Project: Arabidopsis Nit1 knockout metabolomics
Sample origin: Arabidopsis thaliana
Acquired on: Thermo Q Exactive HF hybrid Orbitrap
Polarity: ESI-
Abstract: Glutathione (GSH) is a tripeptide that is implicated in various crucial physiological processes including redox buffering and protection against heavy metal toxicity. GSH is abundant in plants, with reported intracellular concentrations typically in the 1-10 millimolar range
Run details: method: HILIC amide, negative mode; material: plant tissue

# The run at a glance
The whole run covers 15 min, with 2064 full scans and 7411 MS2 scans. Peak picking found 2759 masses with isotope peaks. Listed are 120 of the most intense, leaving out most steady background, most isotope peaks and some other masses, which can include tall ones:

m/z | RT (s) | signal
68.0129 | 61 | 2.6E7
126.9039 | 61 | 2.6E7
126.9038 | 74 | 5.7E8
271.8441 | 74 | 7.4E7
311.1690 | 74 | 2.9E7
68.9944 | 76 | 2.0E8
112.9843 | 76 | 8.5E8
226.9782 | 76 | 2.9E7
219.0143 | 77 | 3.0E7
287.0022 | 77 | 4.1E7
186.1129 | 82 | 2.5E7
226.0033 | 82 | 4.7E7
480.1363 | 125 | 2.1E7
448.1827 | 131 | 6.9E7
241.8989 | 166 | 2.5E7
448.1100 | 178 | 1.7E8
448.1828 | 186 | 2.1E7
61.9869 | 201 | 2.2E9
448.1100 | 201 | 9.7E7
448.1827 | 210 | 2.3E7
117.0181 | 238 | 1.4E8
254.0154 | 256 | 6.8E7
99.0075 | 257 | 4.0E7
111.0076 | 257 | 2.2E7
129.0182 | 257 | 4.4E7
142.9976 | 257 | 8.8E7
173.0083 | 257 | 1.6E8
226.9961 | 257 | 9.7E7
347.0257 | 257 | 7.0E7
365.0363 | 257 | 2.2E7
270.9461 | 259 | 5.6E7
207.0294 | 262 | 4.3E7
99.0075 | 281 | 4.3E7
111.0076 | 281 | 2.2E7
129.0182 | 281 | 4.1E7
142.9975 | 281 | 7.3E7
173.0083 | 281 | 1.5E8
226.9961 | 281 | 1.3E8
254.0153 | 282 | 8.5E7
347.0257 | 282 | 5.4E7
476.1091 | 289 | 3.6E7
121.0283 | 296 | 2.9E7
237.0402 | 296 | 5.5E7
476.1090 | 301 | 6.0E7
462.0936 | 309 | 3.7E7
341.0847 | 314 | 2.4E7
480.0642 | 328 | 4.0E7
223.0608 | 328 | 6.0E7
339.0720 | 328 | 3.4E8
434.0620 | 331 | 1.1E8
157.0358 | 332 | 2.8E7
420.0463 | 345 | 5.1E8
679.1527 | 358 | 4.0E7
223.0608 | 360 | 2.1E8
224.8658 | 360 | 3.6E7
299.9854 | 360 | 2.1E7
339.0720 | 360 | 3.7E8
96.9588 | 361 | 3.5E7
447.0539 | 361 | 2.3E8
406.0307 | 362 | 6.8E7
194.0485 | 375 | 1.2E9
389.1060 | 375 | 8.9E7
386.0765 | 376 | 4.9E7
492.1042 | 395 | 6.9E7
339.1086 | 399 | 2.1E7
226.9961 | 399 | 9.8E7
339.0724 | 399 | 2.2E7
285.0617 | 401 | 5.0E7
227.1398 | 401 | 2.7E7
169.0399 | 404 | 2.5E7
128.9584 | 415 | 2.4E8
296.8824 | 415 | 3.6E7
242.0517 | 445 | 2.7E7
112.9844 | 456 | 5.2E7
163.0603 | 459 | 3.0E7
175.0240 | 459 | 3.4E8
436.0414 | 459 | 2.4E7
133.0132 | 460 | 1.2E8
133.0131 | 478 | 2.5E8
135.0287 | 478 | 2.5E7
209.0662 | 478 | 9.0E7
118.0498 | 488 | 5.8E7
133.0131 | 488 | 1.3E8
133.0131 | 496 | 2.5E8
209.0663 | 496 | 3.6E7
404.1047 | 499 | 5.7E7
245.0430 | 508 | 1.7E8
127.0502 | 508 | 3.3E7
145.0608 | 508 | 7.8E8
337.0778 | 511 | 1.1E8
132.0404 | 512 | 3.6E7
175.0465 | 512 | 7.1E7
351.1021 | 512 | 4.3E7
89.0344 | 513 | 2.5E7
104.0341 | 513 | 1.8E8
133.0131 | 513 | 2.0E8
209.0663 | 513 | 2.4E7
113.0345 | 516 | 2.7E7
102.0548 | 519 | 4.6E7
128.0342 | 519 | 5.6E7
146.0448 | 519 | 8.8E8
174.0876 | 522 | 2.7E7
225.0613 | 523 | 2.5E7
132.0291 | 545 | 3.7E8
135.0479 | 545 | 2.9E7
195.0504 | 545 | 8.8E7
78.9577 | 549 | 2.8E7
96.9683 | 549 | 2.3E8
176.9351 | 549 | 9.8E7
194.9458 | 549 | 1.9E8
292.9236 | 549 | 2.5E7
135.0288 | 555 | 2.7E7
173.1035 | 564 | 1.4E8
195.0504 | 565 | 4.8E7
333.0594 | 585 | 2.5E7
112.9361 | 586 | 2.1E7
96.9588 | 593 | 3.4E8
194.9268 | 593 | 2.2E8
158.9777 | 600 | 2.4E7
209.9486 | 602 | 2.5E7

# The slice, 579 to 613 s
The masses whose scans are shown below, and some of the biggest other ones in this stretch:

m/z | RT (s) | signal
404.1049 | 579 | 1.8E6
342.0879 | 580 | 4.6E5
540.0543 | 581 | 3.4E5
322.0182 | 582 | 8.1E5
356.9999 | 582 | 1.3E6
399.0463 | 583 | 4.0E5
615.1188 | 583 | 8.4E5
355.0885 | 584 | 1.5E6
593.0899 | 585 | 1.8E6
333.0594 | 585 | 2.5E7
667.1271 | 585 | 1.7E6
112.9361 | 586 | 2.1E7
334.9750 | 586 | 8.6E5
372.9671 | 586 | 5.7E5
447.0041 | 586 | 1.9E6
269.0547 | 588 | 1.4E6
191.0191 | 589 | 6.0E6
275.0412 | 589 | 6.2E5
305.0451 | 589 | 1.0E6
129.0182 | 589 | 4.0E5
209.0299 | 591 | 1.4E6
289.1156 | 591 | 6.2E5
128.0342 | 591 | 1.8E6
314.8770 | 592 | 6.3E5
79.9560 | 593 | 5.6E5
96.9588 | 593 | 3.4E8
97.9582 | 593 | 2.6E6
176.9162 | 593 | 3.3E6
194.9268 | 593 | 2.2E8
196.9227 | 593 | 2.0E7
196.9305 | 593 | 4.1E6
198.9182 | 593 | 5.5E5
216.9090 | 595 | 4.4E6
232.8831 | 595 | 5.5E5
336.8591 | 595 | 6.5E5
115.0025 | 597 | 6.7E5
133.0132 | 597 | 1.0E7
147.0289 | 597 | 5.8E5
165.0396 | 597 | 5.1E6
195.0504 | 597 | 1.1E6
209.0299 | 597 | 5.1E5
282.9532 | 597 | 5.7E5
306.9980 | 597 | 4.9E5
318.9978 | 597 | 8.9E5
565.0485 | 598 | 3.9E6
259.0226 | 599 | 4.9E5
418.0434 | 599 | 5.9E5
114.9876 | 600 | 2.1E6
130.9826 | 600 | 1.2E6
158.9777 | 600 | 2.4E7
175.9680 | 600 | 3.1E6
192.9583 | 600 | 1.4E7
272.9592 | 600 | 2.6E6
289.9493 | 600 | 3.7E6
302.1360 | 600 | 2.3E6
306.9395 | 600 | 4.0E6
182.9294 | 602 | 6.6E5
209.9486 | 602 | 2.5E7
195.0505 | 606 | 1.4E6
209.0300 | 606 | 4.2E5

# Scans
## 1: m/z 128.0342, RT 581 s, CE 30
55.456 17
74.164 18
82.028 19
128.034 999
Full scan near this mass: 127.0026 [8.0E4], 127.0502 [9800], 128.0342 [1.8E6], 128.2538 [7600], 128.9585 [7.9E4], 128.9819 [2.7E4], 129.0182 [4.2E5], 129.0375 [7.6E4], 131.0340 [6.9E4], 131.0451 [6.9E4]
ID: Best ion formula, uncertain: C5H6NO3-. This scan alone may not settle the call.

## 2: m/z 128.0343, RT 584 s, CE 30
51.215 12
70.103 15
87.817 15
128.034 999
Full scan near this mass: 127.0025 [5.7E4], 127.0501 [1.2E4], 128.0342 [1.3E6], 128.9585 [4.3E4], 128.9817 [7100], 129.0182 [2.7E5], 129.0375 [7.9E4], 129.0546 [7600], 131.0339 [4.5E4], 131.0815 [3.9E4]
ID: Best ion formula, uncertain: C5H6NO3-. This scan alone may not settle the call.

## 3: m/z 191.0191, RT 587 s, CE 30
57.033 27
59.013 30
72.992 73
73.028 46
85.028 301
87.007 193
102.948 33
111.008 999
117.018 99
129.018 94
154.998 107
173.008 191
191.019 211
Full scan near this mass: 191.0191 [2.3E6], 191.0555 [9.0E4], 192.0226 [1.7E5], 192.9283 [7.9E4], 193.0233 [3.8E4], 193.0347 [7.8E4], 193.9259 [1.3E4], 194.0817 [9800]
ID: [M-H]- of C6H8O7; probably Citric acid, O=C(O)CC(O)(CC(=O)O)C(=O)O or a near isomer. Estimated probability 0.81.
Candidates for C6H8O7 [M-H]-, with the chance of each:
Citric acid, O=C(O)CC(O)(CC(=O)O)C(=O)O, p=0.46
other, p=0.54
Annotated peaks:
191.019 C6H7O7- (precursor)
173.008 C6H5O6- loss of H2O
129.018 C5H5O4- loss of CH2O3
117.018 C4H5O4- loss of C2H2O3
111.008 C5H3O3- loss of CH4O4
87.007 C3H3O3-
85.028 C4H5O2-
73.028 C3H5O2-
72.992 C2HO3-

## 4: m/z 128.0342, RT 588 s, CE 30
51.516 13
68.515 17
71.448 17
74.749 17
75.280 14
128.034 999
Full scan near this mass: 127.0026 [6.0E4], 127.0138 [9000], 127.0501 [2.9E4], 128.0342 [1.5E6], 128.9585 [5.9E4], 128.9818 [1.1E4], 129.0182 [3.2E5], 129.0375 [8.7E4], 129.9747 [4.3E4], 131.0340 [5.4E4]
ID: Best ion formula, uncertain: C5H6NO3-. This scan alone may not settle the call.

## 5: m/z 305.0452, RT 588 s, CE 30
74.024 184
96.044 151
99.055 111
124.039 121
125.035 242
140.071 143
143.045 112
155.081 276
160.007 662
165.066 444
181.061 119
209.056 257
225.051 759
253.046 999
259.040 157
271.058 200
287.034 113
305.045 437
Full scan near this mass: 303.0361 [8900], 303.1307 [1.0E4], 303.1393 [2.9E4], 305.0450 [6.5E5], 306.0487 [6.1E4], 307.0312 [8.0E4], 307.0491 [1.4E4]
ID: Best ion formula, uncertain: C10H13N2O7S-. Estimated probability 0.81.
Annotated peaks:
305.045 C10H13N2O7S- (precursor)
287.034 C10H11N2O6S- loss of H2O
209.056 C9H9N2O4- loss of CH4O3S
181.061 C8H9N2O3-
165.066 C8H9N2O2-
160.007 C5H6NO3S-
155.081 C7H11N2O2-
143.045 C5H7N2O3-
140.071 C7H10NO2-
125.035 C5H5N2O2-
124.039 C6H6NO2-
99.055 C4H7N2O-
96.044 C5H6NO-
74.024 C2H4NO2-

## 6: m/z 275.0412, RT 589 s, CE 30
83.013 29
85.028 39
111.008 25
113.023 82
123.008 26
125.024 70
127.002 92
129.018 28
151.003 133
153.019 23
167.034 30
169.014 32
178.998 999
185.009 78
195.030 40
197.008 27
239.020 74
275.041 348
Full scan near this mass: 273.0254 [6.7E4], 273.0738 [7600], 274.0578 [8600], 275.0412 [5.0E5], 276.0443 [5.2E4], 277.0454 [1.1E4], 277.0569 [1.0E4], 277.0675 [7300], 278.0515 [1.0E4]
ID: Best ion formula, uncertain: C10H11O9-. Estimated probability 0.66.
Annotated peaks:
275.041 C10H11O9- (precursor)
239.020 C10H7O7- loss of 2 H2O
185.009 C7H5O6- loss of C3H6O3
127.002 C5H3O4-
125.024 C6H5O3-
113.023 C5H5O3-

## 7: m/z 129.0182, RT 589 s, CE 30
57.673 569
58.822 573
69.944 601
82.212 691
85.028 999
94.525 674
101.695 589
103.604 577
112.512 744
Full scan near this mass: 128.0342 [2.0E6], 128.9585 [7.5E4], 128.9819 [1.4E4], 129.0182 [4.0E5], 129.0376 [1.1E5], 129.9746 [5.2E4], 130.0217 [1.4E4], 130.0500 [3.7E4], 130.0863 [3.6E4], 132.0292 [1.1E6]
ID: Best ion formula, uncertain: C5H5O4-. May be an in-source fragment. Much of the strong signal is not assigned to this ion.

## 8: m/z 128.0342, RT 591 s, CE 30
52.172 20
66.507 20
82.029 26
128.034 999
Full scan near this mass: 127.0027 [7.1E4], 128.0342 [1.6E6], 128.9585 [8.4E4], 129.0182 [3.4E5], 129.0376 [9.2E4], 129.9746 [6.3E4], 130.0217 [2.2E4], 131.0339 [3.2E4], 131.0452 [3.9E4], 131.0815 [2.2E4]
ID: Composition C5H6NO3-; not identified further. This scan alone may not settle the call.

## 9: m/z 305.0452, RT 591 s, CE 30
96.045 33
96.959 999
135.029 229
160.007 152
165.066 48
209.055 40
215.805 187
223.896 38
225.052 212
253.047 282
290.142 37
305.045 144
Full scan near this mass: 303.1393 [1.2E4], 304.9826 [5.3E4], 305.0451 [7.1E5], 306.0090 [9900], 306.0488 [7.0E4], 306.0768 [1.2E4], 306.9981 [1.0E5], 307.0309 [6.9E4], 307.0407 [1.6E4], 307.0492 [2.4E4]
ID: Best ion formula, uncertain: C10H13N2O7S-. This scan alone may not settle the call. Estimated probability 0.79.
Annotated peaks:
305.045 C10H13N2O7S- (precursor)
165.066 C8H9N2O2-
160.007 C5H6NO3S-
135.029 C4H7O5-
96.959 HO4S-

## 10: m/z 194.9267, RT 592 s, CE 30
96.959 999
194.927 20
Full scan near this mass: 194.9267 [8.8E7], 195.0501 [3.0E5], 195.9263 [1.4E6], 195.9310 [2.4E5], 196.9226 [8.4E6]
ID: Likely inorganic or metal-containing ion. This scan alone may not settle the call. Estimated probability 0.78.

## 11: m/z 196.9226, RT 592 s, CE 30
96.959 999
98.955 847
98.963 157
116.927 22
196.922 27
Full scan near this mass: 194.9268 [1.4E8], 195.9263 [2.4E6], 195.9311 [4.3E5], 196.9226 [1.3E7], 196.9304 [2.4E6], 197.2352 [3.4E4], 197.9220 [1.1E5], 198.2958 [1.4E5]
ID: Likely inorganic or metal-containing ion. Estimated probability 0.80.

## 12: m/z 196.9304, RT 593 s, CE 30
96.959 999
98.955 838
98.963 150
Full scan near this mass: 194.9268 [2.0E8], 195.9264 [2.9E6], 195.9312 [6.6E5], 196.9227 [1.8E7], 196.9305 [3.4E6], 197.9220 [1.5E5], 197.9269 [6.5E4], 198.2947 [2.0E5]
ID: Likely inorganic or metal-containing ion. Estimated probability 0.80. The spectrum may be mixed.

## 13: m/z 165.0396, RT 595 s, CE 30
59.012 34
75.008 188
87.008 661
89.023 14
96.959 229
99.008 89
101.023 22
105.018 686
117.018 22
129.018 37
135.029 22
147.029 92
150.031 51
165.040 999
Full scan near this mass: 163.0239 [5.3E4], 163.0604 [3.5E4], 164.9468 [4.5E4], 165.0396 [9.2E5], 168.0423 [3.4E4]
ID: Best ion formula, uncertain: C5H9O6-. Estimated probability 0.79.
Annotated peaks:
165.040 C5H9O6- (precursor)
147.029 C5H7O5- loss of H2O
129.018 C5H5O4- loss of 2 H2O
105.018 C3H5O4- loss of C2H4O2
99.008 C4H3O3-
87.008 C3H3O3- loss of C2H6O3
75.008 C2H3O3- loss of C3H6O3
59.012 C2H3O2-

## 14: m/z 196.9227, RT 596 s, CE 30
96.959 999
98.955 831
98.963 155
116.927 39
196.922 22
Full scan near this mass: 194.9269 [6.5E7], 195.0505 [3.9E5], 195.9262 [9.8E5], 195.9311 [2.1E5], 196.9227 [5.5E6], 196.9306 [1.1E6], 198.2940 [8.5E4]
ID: Likely inorganic or metal-containing ion. Estimated probability 0.80.

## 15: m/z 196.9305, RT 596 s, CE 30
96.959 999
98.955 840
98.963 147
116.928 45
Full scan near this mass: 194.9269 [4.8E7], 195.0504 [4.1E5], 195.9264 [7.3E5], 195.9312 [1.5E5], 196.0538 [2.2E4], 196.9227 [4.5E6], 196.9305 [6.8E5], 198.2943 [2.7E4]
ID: Likely inorganic or metal-containing ion. Estimated probability 0.80. The spectrum may be mixed.

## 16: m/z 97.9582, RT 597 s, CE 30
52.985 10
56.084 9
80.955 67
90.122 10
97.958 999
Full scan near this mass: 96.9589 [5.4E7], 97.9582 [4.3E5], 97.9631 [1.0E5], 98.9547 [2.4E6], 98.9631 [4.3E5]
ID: Likely inorganic or metal-containing ion. Estimated probability 0.65.

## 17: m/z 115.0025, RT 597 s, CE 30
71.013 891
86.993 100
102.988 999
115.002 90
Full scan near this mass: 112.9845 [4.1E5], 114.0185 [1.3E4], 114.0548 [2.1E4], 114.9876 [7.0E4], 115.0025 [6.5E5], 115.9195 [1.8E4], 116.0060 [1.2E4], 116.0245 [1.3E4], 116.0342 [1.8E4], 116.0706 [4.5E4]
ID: Best ion formula, uncertain: C4H3O4-. This scan alone may not settle the call. Much of the strong signal is not assigned to this ion.

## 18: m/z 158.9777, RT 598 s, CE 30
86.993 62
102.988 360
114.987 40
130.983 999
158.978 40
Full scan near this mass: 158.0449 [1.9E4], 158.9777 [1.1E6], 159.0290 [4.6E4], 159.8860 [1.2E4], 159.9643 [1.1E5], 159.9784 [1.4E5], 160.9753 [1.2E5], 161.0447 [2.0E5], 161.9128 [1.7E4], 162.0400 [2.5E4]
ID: Likely magnesium adduct ion: MgC3H3O6-. Estimated probability 0.86.

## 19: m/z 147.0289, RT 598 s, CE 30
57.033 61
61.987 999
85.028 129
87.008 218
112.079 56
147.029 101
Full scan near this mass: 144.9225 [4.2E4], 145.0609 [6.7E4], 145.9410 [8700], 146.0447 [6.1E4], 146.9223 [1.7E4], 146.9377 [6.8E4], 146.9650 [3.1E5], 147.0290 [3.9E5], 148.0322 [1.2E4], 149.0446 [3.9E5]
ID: Best ion formula, uncertain: C5H7O5-. This scan alone may not settle the call. Much of the strong signal is not assigned to this ion. The spectrum may be mixed.

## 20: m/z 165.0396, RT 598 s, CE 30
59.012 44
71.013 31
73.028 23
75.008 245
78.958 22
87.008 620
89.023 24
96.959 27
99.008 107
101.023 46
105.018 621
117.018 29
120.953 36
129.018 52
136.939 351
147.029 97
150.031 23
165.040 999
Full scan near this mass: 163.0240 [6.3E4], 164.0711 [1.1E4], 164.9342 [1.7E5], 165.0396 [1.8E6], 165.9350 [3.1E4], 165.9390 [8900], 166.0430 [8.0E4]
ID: Best ion formula, uncertain: C5H9O6-. Estimated probability 0.87.
Annotated peaks:
165.040 C5H9O6- (precursor)
147.029 C5H7O5- loss of H2O
129.018 C5H5O4- loss of 2 H2O
117.018 C4H5O4- loss of CH4O2
105.018 C3H5O4- loss of C2H4O2
101.023 C4H5O3- loss of CH2O2 + H2O
99.008 C4H3O3-
87.008 C3H3O3- loss of C2H6O3
75.008 C2H3O3- loss of C3H6O3
71.013 C3H3O2- loss of C2H6O4
59.012 C2H3O2-

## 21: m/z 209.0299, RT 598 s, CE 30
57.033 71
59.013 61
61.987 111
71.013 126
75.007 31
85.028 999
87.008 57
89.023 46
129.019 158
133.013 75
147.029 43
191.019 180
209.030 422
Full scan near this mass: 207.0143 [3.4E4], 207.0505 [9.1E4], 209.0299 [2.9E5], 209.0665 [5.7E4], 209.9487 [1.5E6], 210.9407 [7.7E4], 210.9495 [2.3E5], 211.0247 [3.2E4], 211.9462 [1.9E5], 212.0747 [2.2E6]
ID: Level 2: Mucic acid | C6H10O8 | [M-H]- | O=C(O)C(O)C(O)C(O)C(O)C(=O)O.
Annotated peaks:
209.030 C6H9O8- (precursor)
191.019 C6H7O7- loss of H2O
147.029 C5H7O5- loss of CH2O3
133.013 C4H5O5- from *C(O)C(O)C(O)C(=O)O
129.019 C5H5O4- loss of CH4O4
89.023 C3H5O3-
87.008 C3H3O3-
85.028 C4H5O2-
75.007 C2H3O3-
71.013 C3H3O2-
59.013 C2H3O2- acetate or sugar cross-ring ion
57.033 C3H5O-

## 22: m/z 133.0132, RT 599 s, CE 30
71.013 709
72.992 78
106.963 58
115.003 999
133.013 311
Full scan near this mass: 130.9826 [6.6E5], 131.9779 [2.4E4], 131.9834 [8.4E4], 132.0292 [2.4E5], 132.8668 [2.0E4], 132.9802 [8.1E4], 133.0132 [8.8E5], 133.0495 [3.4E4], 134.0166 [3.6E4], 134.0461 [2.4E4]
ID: Composition C4H5O5-; not identified further. Estimated probability 0.92.
Annotated peaks:
133.013 C4H5O5- (precursor)
115.003 C4H3O4- loss of H2O
72.992 C2HO3- loss of C2H4O2
71.013 C3H3O2- loss of CH2O3

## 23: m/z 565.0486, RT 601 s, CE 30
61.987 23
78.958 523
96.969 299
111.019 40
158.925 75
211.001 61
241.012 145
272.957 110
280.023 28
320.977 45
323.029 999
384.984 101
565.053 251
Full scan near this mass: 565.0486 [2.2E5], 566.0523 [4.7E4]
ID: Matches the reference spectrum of Uridine diphosphate glucose. Formula C15H24N2O17P2, ion [M-H]-, structure O=c1nc(O)ccn1C1OC(COP(=O)(O)OP(=O)(O)OC2OC(CO)C(O)C(O)C2O)C(O)C1O. Stereochemistry is not determined.
Annotated peaks:
111.019 C4H3N2O2-
96.969 H2O4P-
78.958 O3P-

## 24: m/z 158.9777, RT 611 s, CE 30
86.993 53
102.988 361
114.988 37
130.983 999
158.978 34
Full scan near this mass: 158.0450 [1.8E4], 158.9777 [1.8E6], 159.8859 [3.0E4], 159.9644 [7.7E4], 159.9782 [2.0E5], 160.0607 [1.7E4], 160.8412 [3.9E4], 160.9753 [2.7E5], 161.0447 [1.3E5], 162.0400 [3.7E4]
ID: Likely magnesium adduct ion: MgC3H3O6-. Estimated probability 0.86.

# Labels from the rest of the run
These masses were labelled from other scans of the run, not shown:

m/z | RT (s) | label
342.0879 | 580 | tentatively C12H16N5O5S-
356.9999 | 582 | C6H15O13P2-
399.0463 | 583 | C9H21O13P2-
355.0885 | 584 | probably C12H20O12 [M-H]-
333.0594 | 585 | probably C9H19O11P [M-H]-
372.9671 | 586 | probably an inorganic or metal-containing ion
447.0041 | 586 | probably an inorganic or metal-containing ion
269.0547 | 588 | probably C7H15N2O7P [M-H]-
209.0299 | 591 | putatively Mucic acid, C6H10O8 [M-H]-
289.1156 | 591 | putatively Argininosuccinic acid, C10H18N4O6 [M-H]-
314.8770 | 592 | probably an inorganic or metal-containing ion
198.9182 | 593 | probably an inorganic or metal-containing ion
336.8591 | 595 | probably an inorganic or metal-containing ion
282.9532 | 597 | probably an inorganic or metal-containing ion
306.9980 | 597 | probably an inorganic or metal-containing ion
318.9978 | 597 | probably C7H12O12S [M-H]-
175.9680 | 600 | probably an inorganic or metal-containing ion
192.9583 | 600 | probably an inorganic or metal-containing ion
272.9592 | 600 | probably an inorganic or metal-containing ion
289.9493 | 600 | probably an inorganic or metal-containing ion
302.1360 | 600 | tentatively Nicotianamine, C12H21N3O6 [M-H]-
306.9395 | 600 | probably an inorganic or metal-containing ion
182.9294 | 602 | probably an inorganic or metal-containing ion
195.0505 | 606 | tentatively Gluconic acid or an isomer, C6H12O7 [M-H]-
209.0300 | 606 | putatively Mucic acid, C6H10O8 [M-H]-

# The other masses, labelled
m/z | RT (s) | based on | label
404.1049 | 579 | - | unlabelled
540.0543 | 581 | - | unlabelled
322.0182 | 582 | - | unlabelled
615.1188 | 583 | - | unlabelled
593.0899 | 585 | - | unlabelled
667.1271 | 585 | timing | probably [2M-H]- of the molecule that gives 333.0594 (C9H19O11P)
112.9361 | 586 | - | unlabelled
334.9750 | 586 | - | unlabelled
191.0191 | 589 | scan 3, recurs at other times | likely Citric acid or an isomer, C6H8O7 [M-H]- (perhaps background, or a peak's tail)
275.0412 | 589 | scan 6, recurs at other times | tentatively C10H11O9- (perhaps background, or a peak's tail)
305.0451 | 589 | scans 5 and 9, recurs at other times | tentatively C10H13N2O7S- (perhaps background, or a peak's tail)
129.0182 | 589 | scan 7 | tentatively C5H5O4- (the spectrum may be mixed)
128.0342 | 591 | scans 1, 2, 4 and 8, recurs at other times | tentatively C5H6NO3- (perhaps background, or a peak's tail)
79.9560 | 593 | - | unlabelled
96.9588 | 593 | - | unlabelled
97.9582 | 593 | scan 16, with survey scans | probably an isotope peak of 96.9588
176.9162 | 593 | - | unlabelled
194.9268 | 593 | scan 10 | probably an inorganic or metal-containing ion
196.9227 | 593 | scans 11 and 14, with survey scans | probably an isotope peak of 194.9268
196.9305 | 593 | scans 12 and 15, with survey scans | probably an isotope peak of 194.9268
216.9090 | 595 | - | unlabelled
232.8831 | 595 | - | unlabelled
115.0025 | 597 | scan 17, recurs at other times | tentatively C4H3O4- (the spectrum may be mixed) (perhaps background, or a peak's tail)
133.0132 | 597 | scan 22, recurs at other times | C4H5O5- (perhaps background, or a peak's tail)
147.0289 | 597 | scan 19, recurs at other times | tentatively C5H7O5- (the spectrum may be mixed) (perhaps background, or a peak's tail)
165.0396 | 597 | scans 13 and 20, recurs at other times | tentatively C5H9O6- (perhaps background, or a peak's tail)
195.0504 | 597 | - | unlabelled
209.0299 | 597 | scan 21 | putatively Mucic acid, C6H10O8 [M-H]-
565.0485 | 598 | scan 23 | putatively Uridine diphosphate glucose or an isomer, C15H24N2O17P2 [M-H]-
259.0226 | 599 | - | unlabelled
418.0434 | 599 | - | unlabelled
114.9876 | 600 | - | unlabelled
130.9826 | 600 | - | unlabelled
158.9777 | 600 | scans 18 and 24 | probably a magnesium adduct ion
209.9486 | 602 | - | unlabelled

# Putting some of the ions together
- At 585 s, 2 masses probably come from one molecule, C9H19O11P: 333.0594 [M-H]- and 667.1271 [2M-H]-.